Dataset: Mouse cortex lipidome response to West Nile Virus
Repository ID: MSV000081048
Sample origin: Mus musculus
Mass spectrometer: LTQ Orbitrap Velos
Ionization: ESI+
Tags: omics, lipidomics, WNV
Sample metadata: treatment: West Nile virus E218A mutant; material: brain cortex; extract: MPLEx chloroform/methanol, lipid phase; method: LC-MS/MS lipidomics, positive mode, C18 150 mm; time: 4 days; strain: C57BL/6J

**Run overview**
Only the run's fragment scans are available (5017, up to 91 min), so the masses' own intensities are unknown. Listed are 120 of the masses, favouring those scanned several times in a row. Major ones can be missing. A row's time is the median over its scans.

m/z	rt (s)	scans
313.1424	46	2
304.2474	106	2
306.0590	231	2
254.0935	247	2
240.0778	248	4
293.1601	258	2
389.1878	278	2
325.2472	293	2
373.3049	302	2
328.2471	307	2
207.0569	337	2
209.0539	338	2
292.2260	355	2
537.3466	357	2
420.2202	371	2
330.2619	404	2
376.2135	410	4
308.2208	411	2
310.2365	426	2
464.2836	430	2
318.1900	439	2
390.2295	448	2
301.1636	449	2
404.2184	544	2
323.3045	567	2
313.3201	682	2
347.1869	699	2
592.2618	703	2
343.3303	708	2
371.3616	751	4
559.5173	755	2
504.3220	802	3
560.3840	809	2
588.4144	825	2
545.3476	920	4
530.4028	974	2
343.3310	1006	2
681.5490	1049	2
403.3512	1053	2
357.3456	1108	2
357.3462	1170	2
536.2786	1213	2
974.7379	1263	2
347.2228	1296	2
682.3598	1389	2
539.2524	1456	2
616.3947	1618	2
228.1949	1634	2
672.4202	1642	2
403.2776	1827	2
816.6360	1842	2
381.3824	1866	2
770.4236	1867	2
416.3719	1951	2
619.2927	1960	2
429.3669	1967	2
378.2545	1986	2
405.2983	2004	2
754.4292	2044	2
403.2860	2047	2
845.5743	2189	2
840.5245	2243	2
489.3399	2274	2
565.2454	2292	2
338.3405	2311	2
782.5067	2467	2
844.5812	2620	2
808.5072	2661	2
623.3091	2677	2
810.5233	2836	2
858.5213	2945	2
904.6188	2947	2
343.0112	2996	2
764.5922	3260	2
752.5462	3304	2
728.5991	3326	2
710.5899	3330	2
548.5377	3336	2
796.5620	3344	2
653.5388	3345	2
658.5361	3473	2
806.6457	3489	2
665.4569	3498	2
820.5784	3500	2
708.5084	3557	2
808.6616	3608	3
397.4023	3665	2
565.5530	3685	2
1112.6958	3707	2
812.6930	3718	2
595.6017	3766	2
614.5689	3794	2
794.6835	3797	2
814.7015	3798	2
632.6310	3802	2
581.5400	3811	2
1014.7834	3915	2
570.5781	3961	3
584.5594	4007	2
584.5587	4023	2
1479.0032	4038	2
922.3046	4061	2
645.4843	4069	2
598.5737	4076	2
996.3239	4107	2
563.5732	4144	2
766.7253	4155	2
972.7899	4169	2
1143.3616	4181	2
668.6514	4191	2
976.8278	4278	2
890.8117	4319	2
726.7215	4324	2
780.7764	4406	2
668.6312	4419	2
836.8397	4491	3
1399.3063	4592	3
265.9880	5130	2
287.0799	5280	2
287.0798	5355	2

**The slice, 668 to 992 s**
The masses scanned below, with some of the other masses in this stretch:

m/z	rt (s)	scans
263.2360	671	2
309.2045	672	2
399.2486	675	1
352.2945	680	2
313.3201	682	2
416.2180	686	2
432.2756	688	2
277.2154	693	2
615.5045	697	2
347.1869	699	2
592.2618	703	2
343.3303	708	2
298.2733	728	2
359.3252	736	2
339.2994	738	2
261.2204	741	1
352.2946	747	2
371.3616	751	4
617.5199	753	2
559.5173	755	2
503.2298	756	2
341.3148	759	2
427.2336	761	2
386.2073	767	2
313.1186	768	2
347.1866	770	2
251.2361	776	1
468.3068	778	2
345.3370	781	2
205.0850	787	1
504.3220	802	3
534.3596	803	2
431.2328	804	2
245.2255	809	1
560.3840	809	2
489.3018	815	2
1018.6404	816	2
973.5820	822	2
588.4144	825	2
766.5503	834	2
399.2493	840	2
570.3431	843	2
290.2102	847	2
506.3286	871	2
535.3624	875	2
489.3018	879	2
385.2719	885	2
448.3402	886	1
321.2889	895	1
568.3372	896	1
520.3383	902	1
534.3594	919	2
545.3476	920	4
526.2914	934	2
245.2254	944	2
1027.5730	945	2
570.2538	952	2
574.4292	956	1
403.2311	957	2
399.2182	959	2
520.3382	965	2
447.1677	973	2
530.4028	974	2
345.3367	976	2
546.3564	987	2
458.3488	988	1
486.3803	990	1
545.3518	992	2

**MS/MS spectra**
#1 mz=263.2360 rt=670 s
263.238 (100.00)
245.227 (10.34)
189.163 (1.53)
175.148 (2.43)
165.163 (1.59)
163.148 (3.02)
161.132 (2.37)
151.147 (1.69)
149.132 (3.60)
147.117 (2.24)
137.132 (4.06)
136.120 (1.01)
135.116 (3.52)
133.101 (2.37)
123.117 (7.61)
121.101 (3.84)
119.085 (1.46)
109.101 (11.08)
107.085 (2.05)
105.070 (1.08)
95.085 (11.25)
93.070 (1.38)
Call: The ion is C18H31O+. Class: Fatty Acyls.
Peak formulas, by exact mass: 93.070 = C7H9+; 95.085 = C7H11+; 105.070 = C8H9+; 107.085 = C8H11+; 109.101 = C8H13+; 119.085 = C9H11+; 121.101 = C9H13+; 123.117 = C9H15+; 133.101 = C10H13+; 135.116 = C10H15+; 137.132 = C10H17+; 147.117 = C11H15+; 149.132 = C11H17+; 151.147 = C11H19+; 161.132 = C12H17+; 163.148 = C12H19+; 165.163 = C12H21+ (C6H10O lost); 175.148 = C13H19+ (C5H12O lost); 189.163 = C14H21+ (C4H10O lost); 245.227 = C18H29+ (H2O lost); 263.238 = C18H31O+ precursor

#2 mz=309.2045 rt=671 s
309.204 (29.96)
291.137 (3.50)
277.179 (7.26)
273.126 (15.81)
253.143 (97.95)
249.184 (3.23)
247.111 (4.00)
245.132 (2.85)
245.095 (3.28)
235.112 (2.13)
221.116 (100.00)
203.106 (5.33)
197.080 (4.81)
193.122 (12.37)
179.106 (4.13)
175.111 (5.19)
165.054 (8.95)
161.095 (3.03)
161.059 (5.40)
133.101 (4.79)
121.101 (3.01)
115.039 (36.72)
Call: Likely formula C18H28O4 ([M+H]+, ion C18H29O4+).
Peak formulas, by exact mass: 115.039 = C5H7O3+; 133.101 = C10H13+; 161.059 = C10H9O2+; 165.054 = C9H9O3+; 175.111 = C12H15O+; 179.106 = C11H15O2+; 193.122 = C12H17O2+; 197.080 = C10H13O4+; 221.116 = C13H17O3+ (C5H12O lost); 253.143 = C14H21O4+ (C4H8 lost); 277.179 = C17H25O3+ (CH4O lost); 309.204 = C18H29O4+ precursor

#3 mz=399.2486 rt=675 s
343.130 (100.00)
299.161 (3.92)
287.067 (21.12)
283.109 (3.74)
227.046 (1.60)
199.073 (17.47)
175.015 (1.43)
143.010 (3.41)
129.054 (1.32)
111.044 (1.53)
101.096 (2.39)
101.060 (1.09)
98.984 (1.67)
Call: The ion is C18H40O7P+. Some main peaks are unassigned, so the spectrum may be mixed.

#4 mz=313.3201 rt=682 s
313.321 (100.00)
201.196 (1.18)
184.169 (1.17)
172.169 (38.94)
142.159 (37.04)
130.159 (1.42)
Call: Likely formula C19H40N2O ([M+H]+, ion C19H41N2O+). Class: Carboxylic acids and derivatives.
Peak formulas, by exact mass: 142.159 = C9H20N+; 172.169 = C10H22NO+; 313.321 = C19H41N2O+ precursor
Structure candidates for C19H40N2O [M+H]+, most likely first: 0.10 CCCCCCCCNCCC(=O)NCCCCCCCC (in silico); 0.90 other

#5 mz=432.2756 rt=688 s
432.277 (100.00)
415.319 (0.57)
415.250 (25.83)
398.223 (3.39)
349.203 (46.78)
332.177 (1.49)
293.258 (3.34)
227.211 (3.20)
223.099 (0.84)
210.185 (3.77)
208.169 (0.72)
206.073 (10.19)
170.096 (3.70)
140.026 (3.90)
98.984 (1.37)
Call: Losses from the precursor: NH3 to 415.250. Tentative formulas, best first: C25H39ClN3O+, score 0.76. The first would be C25H38ClN3O as [M+H]+. Assuming C25H39ClN3O+: fragment formulas: 415.250 C25H36ClN2O+, 349.203 C20H30ClN2O+, 293.258 C18H33N2O+, 227.211 C13H27N2O+, 210.185 C13H24NO+, 206.073 C12H13ClN+, 170.096 C12H12N+, 140.026 C7H7ClN+.

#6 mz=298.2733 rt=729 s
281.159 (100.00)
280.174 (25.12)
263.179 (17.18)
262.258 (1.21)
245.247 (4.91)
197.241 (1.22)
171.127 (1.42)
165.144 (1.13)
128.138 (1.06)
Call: Best ion formula, uncertain: C18H36NO2+. This scan alone may not settle the call. Some main peaks are unassigned, so the spectrum may be mixed.

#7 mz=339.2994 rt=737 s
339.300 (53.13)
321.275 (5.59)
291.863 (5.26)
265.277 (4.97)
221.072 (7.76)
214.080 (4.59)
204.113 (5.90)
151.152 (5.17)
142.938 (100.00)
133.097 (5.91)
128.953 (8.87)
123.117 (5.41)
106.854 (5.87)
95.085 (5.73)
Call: Small ions: 123.117 C9H15+, 95.085 C7H11+.

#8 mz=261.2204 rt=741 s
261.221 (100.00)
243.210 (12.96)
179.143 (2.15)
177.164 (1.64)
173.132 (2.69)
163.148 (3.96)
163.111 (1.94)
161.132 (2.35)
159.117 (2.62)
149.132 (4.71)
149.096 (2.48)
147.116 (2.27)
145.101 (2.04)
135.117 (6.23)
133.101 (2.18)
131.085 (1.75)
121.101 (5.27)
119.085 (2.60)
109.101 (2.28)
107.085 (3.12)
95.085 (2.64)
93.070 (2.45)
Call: The ion is C18H29O+.
Peak formulas, by exact mass: 93.070 = C7H9+; 95.085 = C7H11+; 107.085 = C8H11+; 109.101 = C8H13+; 119.085 = C9H11+; 121.101 = C9H13+; 131.085 = C10H11+; 133.101 = C10H13+; 135.117 = C10H15+; 145.101 = C11H13+; 147.116 = C11H15+; 149.096 = C10H13O+; 149.132 = C11H17+; 159.117 = C12H15+; 161.132 = C12H17+; 163.111 = C11H15O+ (C7H14 lost); 163.148 = C12H19+ (C6H10O lost); 173.132 = C13H17+ (C5H12O lost); 177.164 = C13H21+ (C5H8O lost); 179.143 = C12H19O+ (C6H10 lost); 243.210 = C18H27+ (H2O lost); 261.221 = C18H29O+ precursor

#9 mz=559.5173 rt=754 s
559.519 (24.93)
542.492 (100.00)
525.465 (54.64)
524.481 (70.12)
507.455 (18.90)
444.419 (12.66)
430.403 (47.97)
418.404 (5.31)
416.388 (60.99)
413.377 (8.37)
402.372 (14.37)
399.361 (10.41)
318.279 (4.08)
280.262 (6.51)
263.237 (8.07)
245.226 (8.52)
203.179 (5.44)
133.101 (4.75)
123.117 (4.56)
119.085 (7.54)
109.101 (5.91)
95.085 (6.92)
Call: Best ion formula, uncertain: C36H67N2O2+.
Peak formulas, by exact mass: 95.085 = C7H11+; 109.101 = C8H13+; 119.085 = C9H11+; 123.117 = C9H15+; 133.101 = C10H13+; 203.179 = C15H23+; 245.226 = C18H29+; 263.237 = C18H31O+; 280.262 = C18H34NO+; 318.279 = C21H36NO+; 399.361 = C28H47O+; 402.372 = C27H48NO+; 413.377 = C29H49O+; 416.388 = C28H50NO+; 418.404 = C28H52NO+; 430.403 = C29H52NO+; 444.419 = C30H54NO+; 524.481 = C36H62NO+ (H2O + NH3 lost); 542.492 = C36H64NO2+ (NH3 lost); 559.519 = C36H67N2O2+ precursor

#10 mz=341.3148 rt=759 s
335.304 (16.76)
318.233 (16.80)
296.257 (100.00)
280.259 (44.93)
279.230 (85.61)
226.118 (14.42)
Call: Best ion formula, uncertain: C20H41N2O2+. This scan alone may not settle the call.

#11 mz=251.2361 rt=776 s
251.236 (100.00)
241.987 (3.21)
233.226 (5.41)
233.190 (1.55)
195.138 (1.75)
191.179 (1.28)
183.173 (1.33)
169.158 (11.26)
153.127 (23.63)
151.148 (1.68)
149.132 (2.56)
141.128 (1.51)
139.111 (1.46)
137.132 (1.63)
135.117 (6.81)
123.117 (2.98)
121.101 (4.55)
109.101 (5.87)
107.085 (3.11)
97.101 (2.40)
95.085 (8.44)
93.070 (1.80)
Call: The ion is C17H31O+.
Peak formulas, by exact mass: 93.070 = C7H9+; 95.085 = C7H11+; 97.101 = C7H13+; 107.085 = C8H11+; 109.101 = C8H13+; 121.101 = C9H13+; 123.117 = C9H15+; 135.117 = C10H15+; 137.132 = C10H17+; 139.111 = C9H15O+; 141.128 = C9H17O+; 149.132 = C11H17+; 151.148 = C11H19+; 153.127 = C10H17O+ (C7H14 lost); 169.158 = C11H21O+ (C6H10 lost); 183.173 = C12H23O+ (C5H8 lost); 191.179 = C14H23+ (C3H8O lost); 233.226 = C17H29+ (H2O lost); 251.236 = C17H31O+ precursor

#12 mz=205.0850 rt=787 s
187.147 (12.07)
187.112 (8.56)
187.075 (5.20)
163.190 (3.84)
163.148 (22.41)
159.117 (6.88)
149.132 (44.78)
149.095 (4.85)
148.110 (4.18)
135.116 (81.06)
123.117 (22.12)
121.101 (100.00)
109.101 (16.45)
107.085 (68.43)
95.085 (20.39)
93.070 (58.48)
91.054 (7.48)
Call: The ion is C12H13O3+.
Peak formulas, by exact mass: 91.054 = C7H7+; 93.070 = C7H9+; 107.085 = C8H11+ (C4H2O3 lost); 121.101 = C9H13+ (C3O3 lost); 149.095 = C10H13O+ (C2O2 lost); 187.075 = C12H11O2+ (H2O lost)

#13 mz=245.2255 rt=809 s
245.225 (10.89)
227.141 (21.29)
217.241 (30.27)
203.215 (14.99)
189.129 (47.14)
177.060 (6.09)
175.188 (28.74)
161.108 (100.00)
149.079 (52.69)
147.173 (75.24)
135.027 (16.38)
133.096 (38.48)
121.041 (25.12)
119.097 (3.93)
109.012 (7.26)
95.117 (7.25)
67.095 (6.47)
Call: The ion is C18H29+. This scan alone may not settle the call. Some main peaks are unassigned, so the spectrum may be mixed.

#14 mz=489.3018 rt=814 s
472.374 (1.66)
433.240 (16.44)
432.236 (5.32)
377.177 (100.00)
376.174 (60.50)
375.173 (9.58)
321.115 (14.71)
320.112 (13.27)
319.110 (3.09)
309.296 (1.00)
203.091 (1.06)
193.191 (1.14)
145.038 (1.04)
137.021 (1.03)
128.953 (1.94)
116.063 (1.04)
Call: Best ion formula, uncertain: C29H44O4P+. The selected precursor is its M+2 isotope peak.

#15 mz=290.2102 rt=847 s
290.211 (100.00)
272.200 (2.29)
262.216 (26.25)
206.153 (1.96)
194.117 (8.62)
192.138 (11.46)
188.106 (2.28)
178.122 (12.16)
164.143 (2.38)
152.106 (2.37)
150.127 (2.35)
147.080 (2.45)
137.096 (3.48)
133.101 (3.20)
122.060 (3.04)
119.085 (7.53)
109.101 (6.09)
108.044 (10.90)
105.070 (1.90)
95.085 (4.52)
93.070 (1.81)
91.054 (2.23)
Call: The ion is C18H28NO2+.
Peak formulas, by exact mass: 91.054 = C7H7+; 93.070 = C7H9+; 95.085 = C7H11+; 105.070 = C8H9+; 108.044 = C6H6NO+; 109.101 = C8H13+; 119.085 = C9H11+; 122.060 = C7H8NO+; 133.101 = C10H13+; 137.096 = C9H13O+; 147.080 = C10H11O+; 150.127 = C10H16N+; 152.106 = C9H14NO+; 164.143 = C11H18N+; 178.122 = C11H16NO+; 188.106 = C12H14NO+; 192.138 = C12H18NO+ (C6H10O lost); 194.117 = C11H16NO2+ (C7H12 lost); 206.153 = C13H20NO+ (C5H8O lost); 262.216 = C17H28NO+ (CO lost); 272.200 = C18H26NO+ (H2O lost); 290.211 = C18H28NO2+ precursor

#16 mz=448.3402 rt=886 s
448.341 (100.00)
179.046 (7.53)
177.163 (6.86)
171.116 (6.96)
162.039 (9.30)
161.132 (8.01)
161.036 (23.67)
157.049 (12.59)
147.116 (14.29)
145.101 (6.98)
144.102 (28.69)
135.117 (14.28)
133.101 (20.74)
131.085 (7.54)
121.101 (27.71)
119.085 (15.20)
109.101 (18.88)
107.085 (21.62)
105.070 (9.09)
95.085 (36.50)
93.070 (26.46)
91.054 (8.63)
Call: The ion is C27H46NO4+.
Peak formulas, by exact mass: 91.054 = C7H7+; 93.070 = C7H9+; 95.085 = C7H11+; 105.070 = C8H9+; 107.085 = C8H11+; 109.101 = C8H13+; 119.085 = C9H11+; 121.101 = C9H13+; 131.085 = C10H11+; 133.101 = C10H13+; 135.117 = C10H15+; 144.102 = C7H14NO2+; 145.101 = C11H13+; 147.116 = C11H15+; 157.049 = C7H9O4+; 161.132 = C12H17+; 171.116 = C13H15+; 177.163 = C13H21+; 448.341 = C27H46NO4+ precursor

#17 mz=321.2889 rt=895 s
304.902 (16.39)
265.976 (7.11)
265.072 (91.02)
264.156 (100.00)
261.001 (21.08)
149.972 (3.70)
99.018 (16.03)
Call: Best ion formula, uncertain: C20H37N2O+. Another ion of the same compound would help confirm this. Some main peaks are unassigned, so the spectrum may be mixed.

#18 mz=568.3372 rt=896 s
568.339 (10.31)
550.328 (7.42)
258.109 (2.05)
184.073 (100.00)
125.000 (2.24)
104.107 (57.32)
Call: [M+H]+ of LPC 22:6, C30H50NO7P (rule-based lipid annotation).
Peak formulas, by exact mass: 104.107 = C5H14NO+; 184.073 = C5H15NO4P+; 550.328 = C30H49NO6P+ (H2O lost); 568.339 = C30H51NO7P+ precursor

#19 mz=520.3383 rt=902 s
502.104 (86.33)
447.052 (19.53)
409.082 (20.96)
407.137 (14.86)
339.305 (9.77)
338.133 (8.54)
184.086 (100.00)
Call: A weak lead: LPC 18:2, C26H51NO7P, [M]+. Some main peaks are unassigned, so the spectrum may be mixed.

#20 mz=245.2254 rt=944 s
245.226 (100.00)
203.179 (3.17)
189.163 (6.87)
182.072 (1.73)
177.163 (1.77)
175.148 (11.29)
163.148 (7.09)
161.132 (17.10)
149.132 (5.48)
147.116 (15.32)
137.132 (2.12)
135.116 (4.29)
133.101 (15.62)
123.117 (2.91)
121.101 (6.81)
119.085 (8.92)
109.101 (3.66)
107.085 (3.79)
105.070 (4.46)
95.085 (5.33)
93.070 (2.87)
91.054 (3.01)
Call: The ion is C18H29+.
Peak formulas, by exact mass: 91.054 = C7H7+; 93.070 = C7H9+; 95.085 = C7H11+; 105.070 = C8H9+; 107.085 = C8H11+; 109.101 = C8H13+; 119.085 = C9H11+; 121.101 = C9H13+; 123.117 = C9H15+; 133.101 = C10H13+; 135.116 = C10H15+; 137.132 = C10H17+; 147.116 = C11H15+ (C7H14 lost); 149.132 = C11H17+ (C7H12 lost); 161.132 = C12H17+ (C6H12 lost); 163.148 = C12H19+ (C6H10 lost); 175.148 = C13H19+ (C5H10 lost); 177.163 = C13H21+ (C5H8 lost); 189.163 = C14H21+ (C4H8 lost); 203.179 = C15H23+ (C3H6 lost); 245.226 = C18H29+ precursor

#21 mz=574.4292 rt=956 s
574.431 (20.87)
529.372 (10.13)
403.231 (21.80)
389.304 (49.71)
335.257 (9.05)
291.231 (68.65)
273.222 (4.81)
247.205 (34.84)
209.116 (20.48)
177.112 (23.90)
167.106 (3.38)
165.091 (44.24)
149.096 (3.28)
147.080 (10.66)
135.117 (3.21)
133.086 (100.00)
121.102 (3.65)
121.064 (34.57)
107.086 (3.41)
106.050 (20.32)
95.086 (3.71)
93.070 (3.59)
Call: Best ion formula, uncertain: C31H60NO8+.
Peak formulas, by exact mass: 121.064 = C8H9O+; 147.080 = C10H11O+; 165.091 = C10H13O2+; 209.116 = C12H17O3+; 247.205 = C17H27O+; 273.222 = C19H29O+; 291.231 = C19H31O2+; 403.231 = C20H35O8+; 529.372 = C29H53O8+ (C2H7N lost); 574.431 = C31H60NO8+ precursor

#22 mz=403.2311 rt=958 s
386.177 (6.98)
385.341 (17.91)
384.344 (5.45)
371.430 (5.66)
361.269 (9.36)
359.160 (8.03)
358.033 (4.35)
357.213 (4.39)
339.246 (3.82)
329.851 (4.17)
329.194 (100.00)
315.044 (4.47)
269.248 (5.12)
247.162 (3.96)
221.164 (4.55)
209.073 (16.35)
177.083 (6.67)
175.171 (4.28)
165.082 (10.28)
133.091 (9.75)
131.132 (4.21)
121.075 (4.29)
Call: Best ion formula, uncertain: C20H35O8+.
Peak formulas, by exact mass: 269.248 = C17H33O2+; 329.194 = C17H29O6+ (C3H6O2 lost)

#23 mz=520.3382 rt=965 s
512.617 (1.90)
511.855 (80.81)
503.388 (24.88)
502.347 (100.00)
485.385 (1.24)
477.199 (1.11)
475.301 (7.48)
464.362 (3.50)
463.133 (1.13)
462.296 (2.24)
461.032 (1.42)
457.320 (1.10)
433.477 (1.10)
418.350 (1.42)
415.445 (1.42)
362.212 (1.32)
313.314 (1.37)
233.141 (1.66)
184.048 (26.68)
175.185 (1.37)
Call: The ion is C26H51NO7P+. This scan alone may not settle the call. Some main peaks are unassigned, so the spectrum may be mixed.

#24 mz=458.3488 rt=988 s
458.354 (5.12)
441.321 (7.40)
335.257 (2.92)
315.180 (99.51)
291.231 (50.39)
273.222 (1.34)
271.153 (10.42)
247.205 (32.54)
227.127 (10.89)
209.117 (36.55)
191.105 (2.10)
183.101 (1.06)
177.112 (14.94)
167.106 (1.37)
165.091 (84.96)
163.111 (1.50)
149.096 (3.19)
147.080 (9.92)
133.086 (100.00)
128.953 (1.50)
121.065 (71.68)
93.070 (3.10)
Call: Small ions: 133.086 C6H13O3+, 121.065 C8H9O+. Often a marker: 133.086 (polyethylene glycol unit); isomers are possible.

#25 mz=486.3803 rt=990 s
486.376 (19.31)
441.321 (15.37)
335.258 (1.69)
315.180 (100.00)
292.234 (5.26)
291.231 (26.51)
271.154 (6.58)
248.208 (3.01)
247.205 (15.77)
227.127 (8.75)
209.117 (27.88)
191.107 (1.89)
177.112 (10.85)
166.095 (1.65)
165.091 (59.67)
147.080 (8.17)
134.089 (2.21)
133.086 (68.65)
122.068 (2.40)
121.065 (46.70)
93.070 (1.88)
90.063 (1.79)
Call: Small ions: 133.086 C6H13O3+, 121.065 C8H9O+. Often a marker: 133.086 (polyethylene glycol unit); isomers are possible.

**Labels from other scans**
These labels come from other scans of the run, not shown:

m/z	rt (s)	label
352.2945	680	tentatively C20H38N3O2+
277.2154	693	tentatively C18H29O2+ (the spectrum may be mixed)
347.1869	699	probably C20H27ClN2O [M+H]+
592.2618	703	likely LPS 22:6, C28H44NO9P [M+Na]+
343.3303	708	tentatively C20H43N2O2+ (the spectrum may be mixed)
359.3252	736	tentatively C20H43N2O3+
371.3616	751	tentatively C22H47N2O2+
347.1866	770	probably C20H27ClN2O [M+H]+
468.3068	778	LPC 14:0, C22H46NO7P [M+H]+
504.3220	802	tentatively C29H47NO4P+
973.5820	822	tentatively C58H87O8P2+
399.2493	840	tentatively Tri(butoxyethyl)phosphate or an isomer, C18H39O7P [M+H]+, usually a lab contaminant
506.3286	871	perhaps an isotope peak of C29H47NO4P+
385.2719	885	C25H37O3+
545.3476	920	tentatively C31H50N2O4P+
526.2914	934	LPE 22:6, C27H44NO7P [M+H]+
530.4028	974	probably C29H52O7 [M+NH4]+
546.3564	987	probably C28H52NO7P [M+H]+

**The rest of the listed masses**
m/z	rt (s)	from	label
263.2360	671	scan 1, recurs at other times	C18H31O+ (perhaps background, or a peak's tail)
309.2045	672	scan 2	probably C18H28O4 [M+H]+
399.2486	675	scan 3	probably C18H40O7P+ (the spectrum may be mixed)
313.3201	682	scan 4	probably C19H40N2O [M+H]+
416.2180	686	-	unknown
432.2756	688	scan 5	unknown
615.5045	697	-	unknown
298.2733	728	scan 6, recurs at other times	tentatively C18H36NO2+ (the spectrum may be mixed) (perhaps background, or a peak's tail)
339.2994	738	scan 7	unknown
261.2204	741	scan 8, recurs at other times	C18H29O+ (perhaps background, or a peak's tail)
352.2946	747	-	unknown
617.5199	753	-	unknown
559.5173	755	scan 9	tentatively C36H67N2O2+
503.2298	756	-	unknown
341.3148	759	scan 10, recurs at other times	tentatively C20H41N2O2+ (perhaps background, or a peak's tail)
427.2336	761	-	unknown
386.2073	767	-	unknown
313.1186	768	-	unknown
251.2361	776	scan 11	C17H31O+
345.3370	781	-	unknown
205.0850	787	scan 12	C12H13O3+
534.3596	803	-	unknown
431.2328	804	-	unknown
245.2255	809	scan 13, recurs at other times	probably C18H29+ (the spectrum may be mixed) (perhaps background, or a peak's tail)
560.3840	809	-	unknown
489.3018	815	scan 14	perhaps an isotope peak of C29H44O4P+
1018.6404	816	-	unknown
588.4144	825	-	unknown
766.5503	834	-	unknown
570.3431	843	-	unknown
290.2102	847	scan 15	C18H28NO2+
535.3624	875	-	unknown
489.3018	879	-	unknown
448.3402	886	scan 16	C27H46NO4+
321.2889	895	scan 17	tentatively C20H37N2O+ (the spectrum may be mixed)
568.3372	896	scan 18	LPC 22:6, C30H50NO7P [M+H]+
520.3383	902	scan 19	tentatively LPC 18:2, C26H51NO7P [M]+ (the spectrum may be mixed)
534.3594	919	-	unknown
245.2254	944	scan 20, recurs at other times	C18H29+ (perhaps background, or a peak's tail)
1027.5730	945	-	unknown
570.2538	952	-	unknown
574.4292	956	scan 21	tentatively C31H60NO8+
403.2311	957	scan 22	tentatively C20H35O8+
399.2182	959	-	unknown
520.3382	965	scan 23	probably C26H51NO7P+ (the spectrum may be mixed)
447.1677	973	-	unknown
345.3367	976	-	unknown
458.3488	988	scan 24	unknown
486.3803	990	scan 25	unknown
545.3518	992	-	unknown